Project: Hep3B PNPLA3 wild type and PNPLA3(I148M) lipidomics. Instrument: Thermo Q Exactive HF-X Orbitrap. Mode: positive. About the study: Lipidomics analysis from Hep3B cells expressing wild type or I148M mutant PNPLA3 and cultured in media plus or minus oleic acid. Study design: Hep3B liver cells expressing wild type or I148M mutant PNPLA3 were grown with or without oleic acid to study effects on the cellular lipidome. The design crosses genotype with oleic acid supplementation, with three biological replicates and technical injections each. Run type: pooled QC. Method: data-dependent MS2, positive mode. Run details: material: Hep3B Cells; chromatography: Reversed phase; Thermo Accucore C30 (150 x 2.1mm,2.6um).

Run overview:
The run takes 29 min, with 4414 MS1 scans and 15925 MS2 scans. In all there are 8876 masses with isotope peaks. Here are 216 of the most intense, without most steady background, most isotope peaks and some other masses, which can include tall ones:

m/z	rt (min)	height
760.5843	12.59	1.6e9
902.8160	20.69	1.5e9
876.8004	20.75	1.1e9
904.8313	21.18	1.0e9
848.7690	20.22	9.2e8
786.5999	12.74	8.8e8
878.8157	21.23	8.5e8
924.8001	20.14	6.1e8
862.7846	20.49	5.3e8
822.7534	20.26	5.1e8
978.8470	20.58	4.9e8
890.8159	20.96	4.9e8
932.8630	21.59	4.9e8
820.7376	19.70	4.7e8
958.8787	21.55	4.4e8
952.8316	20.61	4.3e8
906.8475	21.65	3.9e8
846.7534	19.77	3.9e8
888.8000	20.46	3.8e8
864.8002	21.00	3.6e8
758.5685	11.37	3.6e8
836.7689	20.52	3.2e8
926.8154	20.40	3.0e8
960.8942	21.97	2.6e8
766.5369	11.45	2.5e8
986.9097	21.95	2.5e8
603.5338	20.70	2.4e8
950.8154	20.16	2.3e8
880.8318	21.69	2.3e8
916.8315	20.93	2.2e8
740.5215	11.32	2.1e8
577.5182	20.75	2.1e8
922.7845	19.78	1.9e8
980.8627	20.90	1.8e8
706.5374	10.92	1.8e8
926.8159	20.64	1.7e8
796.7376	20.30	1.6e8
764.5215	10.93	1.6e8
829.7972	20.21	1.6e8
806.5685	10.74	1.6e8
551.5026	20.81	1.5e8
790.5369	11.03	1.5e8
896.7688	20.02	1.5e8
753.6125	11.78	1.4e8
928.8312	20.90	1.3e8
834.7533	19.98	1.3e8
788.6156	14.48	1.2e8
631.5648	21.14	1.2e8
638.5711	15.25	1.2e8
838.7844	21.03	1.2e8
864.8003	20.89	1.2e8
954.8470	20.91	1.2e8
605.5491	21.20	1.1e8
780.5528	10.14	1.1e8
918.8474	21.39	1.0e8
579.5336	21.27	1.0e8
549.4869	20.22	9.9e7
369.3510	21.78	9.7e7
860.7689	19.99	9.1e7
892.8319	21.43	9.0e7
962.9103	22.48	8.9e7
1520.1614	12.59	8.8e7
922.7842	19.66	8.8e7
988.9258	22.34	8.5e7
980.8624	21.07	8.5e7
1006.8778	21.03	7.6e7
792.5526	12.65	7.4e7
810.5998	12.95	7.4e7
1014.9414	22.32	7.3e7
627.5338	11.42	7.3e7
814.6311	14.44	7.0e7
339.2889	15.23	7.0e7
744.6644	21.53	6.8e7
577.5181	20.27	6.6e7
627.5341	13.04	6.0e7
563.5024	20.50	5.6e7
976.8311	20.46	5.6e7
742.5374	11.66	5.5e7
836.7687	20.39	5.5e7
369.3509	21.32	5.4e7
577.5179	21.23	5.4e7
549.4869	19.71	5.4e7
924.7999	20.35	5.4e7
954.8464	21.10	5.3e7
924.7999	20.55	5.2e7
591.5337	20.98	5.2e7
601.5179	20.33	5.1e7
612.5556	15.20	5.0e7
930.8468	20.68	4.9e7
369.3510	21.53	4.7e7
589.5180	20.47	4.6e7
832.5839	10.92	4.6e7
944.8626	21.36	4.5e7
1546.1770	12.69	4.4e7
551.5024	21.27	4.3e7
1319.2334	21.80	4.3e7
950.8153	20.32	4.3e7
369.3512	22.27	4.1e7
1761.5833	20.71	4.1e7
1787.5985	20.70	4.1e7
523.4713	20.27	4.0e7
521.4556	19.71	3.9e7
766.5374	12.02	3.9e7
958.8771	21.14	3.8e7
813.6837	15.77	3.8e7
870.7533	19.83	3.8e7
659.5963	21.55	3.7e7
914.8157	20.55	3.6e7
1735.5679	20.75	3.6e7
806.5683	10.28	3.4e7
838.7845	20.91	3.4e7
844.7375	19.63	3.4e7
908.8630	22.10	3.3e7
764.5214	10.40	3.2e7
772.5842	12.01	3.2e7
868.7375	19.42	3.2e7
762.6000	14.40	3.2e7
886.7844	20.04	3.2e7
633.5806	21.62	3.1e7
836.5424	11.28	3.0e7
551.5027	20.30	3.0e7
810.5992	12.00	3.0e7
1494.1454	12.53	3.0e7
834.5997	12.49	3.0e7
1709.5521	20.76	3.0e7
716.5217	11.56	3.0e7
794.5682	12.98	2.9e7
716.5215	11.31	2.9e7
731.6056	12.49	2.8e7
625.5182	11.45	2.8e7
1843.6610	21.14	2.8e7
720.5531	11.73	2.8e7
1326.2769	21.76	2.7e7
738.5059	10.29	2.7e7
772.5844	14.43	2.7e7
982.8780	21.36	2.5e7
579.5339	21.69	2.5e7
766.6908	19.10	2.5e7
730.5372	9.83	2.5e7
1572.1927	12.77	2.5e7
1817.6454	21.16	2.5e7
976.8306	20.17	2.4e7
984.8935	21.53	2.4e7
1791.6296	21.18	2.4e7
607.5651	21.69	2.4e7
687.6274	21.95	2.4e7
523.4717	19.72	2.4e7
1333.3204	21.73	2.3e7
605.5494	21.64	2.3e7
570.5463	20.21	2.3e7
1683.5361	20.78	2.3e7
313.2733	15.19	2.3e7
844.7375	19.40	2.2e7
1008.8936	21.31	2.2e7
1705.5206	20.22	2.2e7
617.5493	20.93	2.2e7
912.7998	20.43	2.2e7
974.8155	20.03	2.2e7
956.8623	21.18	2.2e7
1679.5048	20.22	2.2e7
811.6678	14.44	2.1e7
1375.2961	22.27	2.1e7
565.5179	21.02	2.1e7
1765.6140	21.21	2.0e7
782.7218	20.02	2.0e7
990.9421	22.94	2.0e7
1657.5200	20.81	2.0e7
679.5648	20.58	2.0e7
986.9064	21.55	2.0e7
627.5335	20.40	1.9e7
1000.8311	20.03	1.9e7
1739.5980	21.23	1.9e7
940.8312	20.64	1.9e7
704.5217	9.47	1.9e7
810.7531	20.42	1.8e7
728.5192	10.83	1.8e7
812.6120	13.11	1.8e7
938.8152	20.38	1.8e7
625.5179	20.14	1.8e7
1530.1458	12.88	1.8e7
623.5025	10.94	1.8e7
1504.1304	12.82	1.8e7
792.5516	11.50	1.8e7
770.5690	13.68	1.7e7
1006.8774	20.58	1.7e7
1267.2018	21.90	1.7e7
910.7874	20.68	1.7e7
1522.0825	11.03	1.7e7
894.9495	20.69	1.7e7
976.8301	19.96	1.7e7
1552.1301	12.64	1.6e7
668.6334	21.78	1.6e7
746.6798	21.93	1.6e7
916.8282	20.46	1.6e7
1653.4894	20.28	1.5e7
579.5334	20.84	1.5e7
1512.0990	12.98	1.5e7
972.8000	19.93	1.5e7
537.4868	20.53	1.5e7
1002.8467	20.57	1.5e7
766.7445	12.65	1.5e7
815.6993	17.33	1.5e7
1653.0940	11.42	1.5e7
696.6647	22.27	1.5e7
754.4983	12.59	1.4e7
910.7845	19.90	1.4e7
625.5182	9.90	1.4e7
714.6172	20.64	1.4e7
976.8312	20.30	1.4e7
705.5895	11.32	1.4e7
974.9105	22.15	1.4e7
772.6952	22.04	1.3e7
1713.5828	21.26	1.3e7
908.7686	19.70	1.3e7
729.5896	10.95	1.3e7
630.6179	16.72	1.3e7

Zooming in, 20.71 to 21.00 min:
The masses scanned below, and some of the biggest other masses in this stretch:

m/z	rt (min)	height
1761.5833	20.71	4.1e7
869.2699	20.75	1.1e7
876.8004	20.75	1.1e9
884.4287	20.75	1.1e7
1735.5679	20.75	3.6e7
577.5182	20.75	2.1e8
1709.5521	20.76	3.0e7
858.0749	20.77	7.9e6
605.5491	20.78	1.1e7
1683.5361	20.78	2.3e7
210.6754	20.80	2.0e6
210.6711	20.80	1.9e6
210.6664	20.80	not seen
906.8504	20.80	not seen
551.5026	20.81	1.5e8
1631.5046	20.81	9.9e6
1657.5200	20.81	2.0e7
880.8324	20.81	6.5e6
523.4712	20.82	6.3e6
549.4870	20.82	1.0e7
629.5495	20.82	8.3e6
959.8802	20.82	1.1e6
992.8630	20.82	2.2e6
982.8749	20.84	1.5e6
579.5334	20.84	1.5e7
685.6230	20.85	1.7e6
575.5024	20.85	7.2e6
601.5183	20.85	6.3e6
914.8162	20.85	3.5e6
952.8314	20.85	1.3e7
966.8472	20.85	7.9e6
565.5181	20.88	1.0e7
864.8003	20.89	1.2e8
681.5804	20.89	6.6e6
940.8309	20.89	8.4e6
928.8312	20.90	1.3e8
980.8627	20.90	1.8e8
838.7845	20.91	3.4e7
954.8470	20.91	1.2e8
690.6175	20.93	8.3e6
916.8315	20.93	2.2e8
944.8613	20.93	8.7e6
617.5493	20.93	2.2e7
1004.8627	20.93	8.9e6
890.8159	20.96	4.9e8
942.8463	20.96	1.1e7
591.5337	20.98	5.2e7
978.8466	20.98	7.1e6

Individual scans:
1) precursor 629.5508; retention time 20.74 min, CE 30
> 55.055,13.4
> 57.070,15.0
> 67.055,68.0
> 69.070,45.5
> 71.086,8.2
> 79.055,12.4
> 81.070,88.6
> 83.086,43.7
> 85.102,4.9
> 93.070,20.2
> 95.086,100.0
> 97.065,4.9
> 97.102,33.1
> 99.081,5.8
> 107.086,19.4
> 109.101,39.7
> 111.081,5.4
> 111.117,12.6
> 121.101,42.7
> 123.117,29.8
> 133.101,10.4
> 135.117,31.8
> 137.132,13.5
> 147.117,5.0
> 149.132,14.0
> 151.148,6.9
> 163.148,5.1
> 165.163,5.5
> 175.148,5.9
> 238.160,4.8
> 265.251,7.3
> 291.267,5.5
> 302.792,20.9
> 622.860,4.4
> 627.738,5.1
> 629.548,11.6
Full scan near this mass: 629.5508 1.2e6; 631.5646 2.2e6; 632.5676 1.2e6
Best ion formula, uncertain: C41H73O4+.
Peak formulas, by exact mass:
55.055 C4H7+
57.070 C4H9+
67.055 C5H7+
69.070 C5H9+
71.086 C5H11+
79.055 C6H7+
81.070 C6H9+
83.086 C6H11+
85.102 C6H13+
93.070 C7H9+
95.086 C7H11+
97.065 C6H9O+
97.102 C7H13+
99.081 C6H11O+
107.086 C8H11+
109.101 C8H13+
111.081 C7H11O+
111.117 C8H15+
121.101 C9H13+
123.117 C9H15+
133.101 C10H13+
135.117 C10H15+
137.132 C10H17+
147.117 C11H15+
149.132 C11H17+
151.148 C11H19+
163.148 C12H19+
165.163 C12H21+
175.148 C13H19+
629.548 precursor

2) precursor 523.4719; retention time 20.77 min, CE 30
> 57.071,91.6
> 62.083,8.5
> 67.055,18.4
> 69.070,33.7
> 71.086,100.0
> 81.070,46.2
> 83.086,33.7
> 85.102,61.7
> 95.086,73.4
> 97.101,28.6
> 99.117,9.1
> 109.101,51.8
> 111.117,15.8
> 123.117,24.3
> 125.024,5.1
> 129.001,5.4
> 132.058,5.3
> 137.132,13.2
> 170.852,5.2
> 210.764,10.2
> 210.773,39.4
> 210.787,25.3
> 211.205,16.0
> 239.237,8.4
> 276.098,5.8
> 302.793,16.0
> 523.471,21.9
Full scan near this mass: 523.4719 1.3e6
C33H63O4+; most likely C33H64O5 as [M+H-H2O]+. No structure assigned. (p = 0.93).
Peak formulas, by exact mass:
57.071 C4H9+
67.055 C5H7+
69.070 C5H9+
71.086 C5H11+
81.070 C6H9+
83.086 C6H11+
85.102 C6H13+
95.086 C7H11+
97.101 C7H13+
99.117 C7H15+
109.101 C8H13+
111.117 C8H15+
123.117 C9H15+
125.024 C6H5O3+
137.132 C10H17+
211.205 C14H27O+
239.237 C16H31O+
523.471 precursor

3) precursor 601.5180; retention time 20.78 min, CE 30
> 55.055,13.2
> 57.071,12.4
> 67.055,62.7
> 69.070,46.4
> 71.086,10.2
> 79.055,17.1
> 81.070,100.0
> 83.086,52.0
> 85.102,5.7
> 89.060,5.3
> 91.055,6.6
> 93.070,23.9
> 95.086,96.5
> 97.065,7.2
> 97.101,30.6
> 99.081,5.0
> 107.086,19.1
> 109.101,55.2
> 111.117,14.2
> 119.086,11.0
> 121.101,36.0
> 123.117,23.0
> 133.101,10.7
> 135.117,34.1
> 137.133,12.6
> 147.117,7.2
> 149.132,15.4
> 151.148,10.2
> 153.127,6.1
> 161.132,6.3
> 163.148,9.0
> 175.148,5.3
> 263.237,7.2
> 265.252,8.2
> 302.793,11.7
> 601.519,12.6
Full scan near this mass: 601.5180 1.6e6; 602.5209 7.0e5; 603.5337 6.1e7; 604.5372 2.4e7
The ion is C39H69O4+. (p = 0.99). Likely class: Glycerolipids.
Peak formulas, by exact mass:
55.055 C4H7+
57.071 C4H9+
67.055 C5H7+
69.070 C5H9+
71.086 C5H11+
79.055 C6H7+
81.070 C6H9+
83.086 C6H11+
85.102 C6H13+
91.055 C7H7+
93.070 C7H9+
95.086 C7H11+
97.065 C6H9O+
97.101 C7H13+
99.081 C6H11O+
107.086 C8H11+
109.101 C8H13+
111.117 C8H15+
119.086 C9H11+
121.101 C9H13+
123.117 C9H15+
133.101 C10H13+
135.117 C10H15+
137.133 C10H17+
147.117 C11H15+
149.132 C11H17+
151.148 C11H19+
153.127 C10H17O+
161.132 C12H17+
163.148 C12H19+
175.148 C13H19+
263.237 C18H31O+
601.519 precursor

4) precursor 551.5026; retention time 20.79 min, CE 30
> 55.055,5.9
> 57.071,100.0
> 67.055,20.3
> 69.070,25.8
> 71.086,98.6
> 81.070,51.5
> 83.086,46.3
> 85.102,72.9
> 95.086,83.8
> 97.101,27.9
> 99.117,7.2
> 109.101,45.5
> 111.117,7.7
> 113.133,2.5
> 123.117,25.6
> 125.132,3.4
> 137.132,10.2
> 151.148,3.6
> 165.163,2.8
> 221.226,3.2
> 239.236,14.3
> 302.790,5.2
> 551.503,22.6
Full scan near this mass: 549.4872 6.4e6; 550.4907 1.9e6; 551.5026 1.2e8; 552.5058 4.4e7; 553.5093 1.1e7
The ion is C35H67O4+. (p = 1.00).
Peak formulas, by exact mass:
55.055 C4H7+
57.071 C4H9+
67.055 C5H7+
69.070 C5H9+
71.086 C5H11+
81.070 C6H9+
83.086 C6H11+
85.102 C6H13+
95.086 C7H11+
97.101 C7H13+
99.117 C7H15+
109.101 C8H13+
111.117 C8H15+
123.117 C9H15+
137.132 C10H17+
551.503 precursor

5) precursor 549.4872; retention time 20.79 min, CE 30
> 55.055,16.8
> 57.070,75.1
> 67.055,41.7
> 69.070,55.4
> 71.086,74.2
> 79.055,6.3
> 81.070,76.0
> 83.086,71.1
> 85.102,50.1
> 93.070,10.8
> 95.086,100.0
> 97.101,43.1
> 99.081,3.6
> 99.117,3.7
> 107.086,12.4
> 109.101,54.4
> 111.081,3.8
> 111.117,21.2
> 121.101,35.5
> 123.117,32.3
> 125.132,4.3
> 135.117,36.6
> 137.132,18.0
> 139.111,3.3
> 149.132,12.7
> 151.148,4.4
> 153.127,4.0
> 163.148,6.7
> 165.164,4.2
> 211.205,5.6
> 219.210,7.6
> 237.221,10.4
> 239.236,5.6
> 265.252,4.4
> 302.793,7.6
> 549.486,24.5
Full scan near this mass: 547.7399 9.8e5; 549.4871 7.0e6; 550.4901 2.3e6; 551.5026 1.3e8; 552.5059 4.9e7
C35H65O4+; most likely C35H66O5 as [M+H-H2O]+. No structure assigned. (p = 0.97).
Peak formulas, by exact mass:
55.055 C4H7+
57.070 C4H9+
67.055 C5H7+
69.070 C5H9+
71.086 C5H11+
79.055 C6H7+
81.070 C6H9+
83.086 C6H11+
85.102 C6H13+
93.070 C7H9+
95.086 C7H11+
97.101 C7H13+
107.086 C8H11+
109.101 C8H13+
111.117 C8H15+
121.101 C9H13+
123.117 C9H15+
125.132 C9H17+
135.117 C10H15+
137.132 C10H17+
149.132 C11H17+
151.148 C11H19+
163.148 C12H19+
165.164 C12H21+
211.205 C14H27O+
219.210 C16H27+
237.221 C16H29O+
549.486 precursor

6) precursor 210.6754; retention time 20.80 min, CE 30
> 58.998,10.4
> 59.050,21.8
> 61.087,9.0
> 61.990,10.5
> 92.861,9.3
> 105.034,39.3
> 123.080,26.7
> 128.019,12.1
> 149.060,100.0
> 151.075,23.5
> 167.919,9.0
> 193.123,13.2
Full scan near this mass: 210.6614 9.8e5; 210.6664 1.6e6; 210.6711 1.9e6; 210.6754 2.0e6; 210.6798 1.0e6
No formula scored well. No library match. The spectrum may be mixed.

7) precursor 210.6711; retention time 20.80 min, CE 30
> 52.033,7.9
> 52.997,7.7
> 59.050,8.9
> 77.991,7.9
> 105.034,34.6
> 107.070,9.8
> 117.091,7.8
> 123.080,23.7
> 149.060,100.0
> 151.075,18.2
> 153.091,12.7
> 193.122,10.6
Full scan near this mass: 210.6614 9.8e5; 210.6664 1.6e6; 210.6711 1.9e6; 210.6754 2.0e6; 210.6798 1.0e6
No formula scored well. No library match. The spectrum may be mixed.

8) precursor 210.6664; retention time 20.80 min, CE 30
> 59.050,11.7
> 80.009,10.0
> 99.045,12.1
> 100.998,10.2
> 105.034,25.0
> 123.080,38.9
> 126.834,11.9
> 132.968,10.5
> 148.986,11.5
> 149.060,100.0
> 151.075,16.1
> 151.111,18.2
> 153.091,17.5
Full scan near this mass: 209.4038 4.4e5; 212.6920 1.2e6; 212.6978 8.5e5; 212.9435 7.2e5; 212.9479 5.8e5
No formula scored well. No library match.

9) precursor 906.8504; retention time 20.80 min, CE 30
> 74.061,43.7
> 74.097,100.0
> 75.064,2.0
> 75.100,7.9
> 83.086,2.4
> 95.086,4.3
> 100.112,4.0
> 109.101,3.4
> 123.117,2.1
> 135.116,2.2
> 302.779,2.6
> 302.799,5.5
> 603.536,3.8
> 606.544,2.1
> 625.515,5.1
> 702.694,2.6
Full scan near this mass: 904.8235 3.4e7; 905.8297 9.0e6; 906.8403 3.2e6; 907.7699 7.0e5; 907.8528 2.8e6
No formula scored well. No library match.

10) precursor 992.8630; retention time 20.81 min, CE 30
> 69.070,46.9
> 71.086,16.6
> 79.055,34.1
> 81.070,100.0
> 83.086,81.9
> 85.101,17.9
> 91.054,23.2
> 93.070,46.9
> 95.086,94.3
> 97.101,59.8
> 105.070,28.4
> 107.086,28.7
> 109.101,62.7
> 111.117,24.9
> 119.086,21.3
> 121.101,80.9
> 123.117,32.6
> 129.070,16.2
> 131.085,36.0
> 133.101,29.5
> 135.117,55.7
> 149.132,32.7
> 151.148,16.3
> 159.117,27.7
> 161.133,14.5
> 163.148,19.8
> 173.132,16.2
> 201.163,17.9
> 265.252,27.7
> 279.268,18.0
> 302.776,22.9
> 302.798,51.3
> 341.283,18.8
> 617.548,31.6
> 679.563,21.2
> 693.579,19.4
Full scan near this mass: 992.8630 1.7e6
Best ion formula, uncertain: C64H114NO6+.
Peak formulas, by exact mass:
69.070 C5H9+
71.086 C5H11+
79.055 C6H7+
81.070 C6H9+
83.086 C6H11+
85.101 C6H13+
91.054 C7H7+
93.070 C7H9+
95.086 C7H11+
97.101 C7H13+
105.070 C8H9+
107.086 C8H11+
109.101 C8H13+
111.117 C8H15+
119.086 C9H11+
121.101 C9H13+
123.117 C9H15+
129.070 C10H9+
131.085 C10H11+
133.101 C10H13+
135.117 C10H15+
149.132 C11H17+
151.148 C11H19+
159.117 C12H15+
161.133 C12H17+
163.148 C12H19+
173.132 C13H17+
265.252 C18H33O+
279.268 C19H35O+

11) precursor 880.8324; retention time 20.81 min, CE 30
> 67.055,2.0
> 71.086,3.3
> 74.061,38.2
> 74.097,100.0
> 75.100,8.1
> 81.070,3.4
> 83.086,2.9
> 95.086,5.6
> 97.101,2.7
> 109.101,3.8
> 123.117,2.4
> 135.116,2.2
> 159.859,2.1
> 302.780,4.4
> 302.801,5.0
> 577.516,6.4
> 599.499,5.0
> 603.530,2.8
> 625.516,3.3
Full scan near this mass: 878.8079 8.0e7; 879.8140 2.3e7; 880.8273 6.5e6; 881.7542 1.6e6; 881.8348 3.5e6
Best ion formula, uncertain: C55H110NO6+. (p = 0.85). Likely class: Glycerolipids.
Peak formulas, by exact mass:
95.086 C7H11+

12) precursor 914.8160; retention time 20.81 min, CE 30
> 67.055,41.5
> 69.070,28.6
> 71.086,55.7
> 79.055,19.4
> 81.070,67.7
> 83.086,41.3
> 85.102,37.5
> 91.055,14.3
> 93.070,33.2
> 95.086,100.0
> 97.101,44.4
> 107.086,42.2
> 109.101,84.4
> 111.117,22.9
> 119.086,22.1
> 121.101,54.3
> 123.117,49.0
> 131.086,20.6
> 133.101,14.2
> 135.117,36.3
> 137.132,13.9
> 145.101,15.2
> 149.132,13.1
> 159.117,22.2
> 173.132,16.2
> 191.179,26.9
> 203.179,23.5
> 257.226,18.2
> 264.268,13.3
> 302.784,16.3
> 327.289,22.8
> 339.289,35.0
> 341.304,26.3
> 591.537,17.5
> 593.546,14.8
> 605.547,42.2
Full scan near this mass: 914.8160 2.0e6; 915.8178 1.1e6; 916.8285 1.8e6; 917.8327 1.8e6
C58H108NO6+; most likely C58H104O6 as [M+NH4]+. No structure assigned. (p = 0.96).
Peak formulas, by exact mass:
67.055 C5H7+
69.070 C5H9+
71.086 C5H11+
79.055 C6H7+
81.070 C6H9+
83.086 C6H11+
85.102 C6H13+
91.055 C7H7+
93.070 C7H9+
95.086 C7H11+
97.101 C7H13+
107.086 C8H11+
109.101 C8H13+
111.117 C8H15+
119.086 C9H11+
121.101 C9H13+
123.117 C9H15+
131.086 C10H11+
133.101 C10H13+
135.117 C10H15+
137.132 C10H17+
145.101 C11H13+
149.132 C11H17+
159.117 C12H15+
173.132 C13H17+
191.179 C14H23+
203.179 C15H23+
591.537 C38H71O4+

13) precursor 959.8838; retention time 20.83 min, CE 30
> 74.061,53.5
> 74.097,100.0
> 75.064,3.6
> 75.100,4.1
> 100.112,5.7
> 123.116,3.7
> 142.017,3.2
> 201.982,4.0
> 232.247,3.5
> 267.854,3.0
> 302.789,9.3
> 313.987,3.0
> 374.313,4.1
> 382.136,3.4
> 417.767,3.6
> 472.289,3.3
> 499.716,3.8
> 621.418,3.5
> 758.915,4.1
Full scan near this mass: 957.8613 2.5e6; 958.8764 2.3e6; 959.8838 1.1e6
No formula scored well. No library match.

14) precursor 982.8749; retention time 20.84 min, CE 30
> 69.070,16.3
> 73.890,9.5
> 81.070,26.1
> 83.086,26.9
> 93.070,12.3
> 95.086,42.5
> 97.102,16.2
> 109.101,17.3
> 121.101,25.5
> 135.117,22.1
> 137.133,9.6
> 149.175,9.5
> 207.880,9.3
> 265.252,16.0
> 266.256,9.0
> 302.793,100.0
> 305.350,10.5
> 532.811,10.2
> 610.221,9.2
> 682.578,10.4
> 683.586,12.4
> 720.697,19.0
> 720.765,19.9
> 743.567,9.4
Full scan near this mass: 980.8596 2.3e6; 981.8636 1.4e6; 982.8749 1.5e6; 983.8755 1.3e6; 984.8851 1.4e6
No formula scored well. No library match.

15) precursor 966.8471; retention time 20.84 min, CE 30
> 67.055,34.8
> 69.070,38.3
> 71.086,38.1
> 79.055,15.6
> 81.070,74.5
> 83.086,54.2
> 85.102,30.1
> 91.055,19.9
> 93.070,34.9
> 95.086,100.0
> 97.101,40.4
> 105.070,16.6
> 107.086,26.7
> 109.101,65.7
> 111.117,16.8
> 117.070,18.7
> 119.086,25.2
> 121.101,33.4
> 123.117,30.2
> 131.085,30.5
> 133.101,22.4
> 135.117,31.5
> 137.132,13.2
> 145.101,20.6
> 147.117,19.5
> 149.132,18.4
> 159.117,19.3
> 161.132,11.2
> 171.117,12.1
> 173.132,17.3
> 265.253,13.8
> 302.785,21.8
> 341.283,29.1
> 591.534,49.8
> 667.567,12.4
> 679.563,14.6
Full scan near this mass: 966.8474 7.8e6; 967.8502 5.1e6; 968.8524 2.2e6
C62H112NO6+; most likely C62H108O6 as [M+NH4]+. No structure assigned. (p = 0.98).
Peak formulas, by exact mass:
67.055 C5H7+
69.070 C5H9+
71.086 C5H11+
79.055 C6H7+
81.070 C6H9+
83.086 C6H11+
85.102 C6H13+
91.055 C7H7+
93.070 C7H9+
95.086 C7H11+
97.101 C7H13+
105.070 C8H9+
107.086 C8H11+
109.101 C8H13+
111.117 C8H15+
117.070 C9H9+
119.086 C9H11+
121.101 C9H13+
123.117 C9H15+
131.085 C10H11+
133.101 C10H13+
135.117 C10H15+
137.132 C10H17+
145.101 C11H13+
147.117 C11H15+
149.132 C11H17+
159.117 C12H15+
161.132 C12H17+
171.117 C13H15+
173.132 C13H17+
265.253 C18H33O+
667.567 C44H75O4+

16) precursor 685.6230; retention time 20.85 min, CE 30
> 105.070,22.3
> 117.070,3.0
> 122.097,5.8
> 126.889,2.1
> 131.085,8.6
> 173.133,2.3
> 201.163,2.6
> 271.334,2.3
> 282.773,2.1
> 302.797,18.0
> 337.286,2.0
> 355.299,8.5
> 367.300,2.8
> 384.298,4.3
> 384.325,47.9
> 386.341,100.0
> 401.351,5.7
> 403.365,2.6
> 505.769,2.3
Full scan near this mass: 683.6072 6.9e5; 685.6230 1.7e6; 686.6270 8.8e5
Best ion formula, uncertain: C44H81N2O3+.

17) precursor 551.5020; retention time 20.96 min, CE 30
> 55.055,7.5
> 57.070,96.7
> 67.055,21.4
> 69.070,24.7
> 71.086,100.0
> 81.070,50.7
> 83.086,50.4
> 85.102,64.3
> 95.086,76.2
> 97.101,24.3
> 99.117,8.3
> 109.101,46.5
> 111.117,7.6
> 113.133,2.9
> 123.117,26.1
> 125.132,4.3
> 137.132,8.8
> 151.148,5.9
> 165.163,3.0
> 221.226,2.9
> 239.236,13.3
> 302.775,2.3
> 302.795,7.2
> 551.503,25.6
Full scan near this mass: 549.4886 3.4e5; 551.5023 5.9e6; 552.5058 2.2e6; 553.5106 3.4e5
Best ion formula, uncertain: C35H67O4+.
Peak formulas, by exact mass:
55.055 C4H7+
57.070 C4H9+
67.055 C5H7+
69.070 C5H9+
71.086 C5H11+
81.070 C6H9+
83.086 C6H11+
85.102 C6H13+
95.086 C7H11+
97.101 C7H13+
99.117 C7H15+
109.101 C8H13+
111.117 C8H15+
123.117 C9H15+
125.132 C9H17+
137.132 C10H17+
151.148 C11H19+
239.236 C16H31O+
551.503 precursor

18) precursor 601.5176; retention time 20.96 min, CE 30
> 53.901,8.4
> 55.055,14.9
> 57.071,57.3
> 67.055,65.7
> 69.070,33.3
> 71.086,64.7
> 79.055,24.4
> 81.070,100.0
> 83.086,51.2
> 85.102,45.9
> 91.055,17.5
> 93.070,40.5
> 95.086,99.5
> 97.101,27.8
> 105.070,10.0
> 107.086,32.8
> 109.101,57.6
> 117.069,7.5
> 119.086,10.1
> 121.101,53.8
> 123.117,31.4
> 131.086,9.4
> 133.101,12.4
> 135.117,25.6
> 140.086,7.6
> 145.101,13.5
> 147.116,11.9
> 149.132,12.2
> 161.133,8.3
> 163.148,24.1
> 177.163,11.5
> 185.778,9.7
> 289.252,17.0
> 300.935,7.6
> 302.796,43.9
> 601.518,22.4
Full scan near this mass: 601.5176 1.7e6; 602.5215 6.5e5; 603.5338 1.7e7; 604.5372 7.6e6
C39H69O4+; most likely C39H70O5 as [M+H-H2O]+. No structure assigned. (p = 0.88).
Peak formulas, by exact mass:
55.055 C4H7+
57.071 C4H9+
67.055 C5H7+
69.070 C5H9+
71.086 C5H11+
79.055 C6H7+
81.070 C6H9+
83.086 C6H11+
85.102 C6H13+
91.055 C7H7+
93.070 C7H9+
95.086 C7H11+
97.101 C7H13+
105.070 C8H9+
107.086 C8H11+
109.101 C8H13+
119.086 C9H11+
121.101 C9H13+
123.117 C9H15+
131.086 C10H11+
133.101 C10H13+
135.117 C10H15+
145.101 C11H13+
147.116 C11H15+
149.132 C11H17+
161.133 C12H17+
163.148 C12H19+
177.163 C13H21+
601.518 precursor

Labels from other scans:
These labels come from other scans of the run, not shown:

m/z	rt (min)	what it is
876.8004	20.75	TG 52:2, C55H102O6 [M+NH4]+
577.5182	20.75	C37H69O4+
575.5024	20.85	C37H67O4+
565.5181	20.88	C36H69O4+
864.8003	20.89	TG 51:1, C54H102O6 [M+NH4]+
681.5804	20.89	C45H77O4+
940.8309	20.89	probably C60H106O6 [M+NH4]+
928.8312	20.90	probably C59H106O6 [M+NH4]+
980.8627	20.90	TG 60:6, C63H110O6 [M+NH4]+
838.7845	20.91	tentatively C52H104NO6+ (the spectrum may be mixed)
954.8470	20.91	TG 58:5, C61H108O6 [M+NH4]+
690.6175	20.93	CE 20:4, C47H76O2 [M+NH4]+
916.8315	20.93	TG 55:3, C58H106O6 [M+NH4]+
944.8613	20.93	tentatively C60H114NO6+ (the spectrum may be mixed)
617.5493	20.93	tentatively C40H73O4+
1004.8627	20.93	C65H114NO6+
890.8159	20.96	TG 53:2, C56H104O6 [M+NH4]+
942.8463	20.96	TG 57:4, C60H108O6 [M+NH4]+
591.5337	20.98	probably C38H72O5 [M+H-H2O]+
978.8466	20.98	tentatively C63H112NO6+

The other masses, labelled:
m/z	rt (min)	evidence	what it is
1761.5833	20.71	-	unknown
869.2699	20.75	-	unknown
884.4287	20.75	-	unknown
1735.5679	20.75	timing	probably [2M+NH4]+ of the molecule that gives 876.8004 (TG 52:2)
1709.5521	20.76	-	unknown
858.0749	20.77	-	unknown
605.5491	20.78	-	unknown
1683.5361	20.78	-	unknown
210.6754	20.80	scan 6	unknown
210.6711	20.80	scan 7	unknown
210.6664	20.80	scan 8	unknown
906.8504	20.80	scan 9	unknown
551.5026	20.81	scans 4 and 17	C35H67O4+
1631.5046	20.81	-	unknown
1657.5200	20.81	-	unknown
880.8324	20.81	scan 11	tentatively C55H110NO6+
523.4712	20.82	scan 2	probably C33H64O5 [M+H-H2O]+
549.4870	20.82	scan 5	probably C35H66O5 [M+H-H2O]+
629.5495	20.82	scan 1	tentatively C41H73O4+
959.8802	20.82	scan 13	unknown
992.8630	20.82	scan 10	tentatively C64H114NO6+
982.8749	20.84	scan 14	unknown
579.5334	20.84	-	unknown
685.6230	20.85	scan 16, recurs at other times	tentatively C44H81N2O3+ (perhaps background, or a peak's tail)
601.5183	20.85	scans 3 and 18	probably C39H70O5 [M+H-H2O]+
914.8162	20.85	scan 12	probably C58H104O6 [M+NH4]+
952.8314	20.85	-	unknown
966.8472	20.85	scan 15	probably C62H108O6 [M+NH4]+

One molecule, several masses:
- At 20.75 min, 2 masses probably come from one molecule, TG 52:2 (C55H102O6): 876.8004 [M+NH4]+ and 1735.5679 [2M+NH4]+.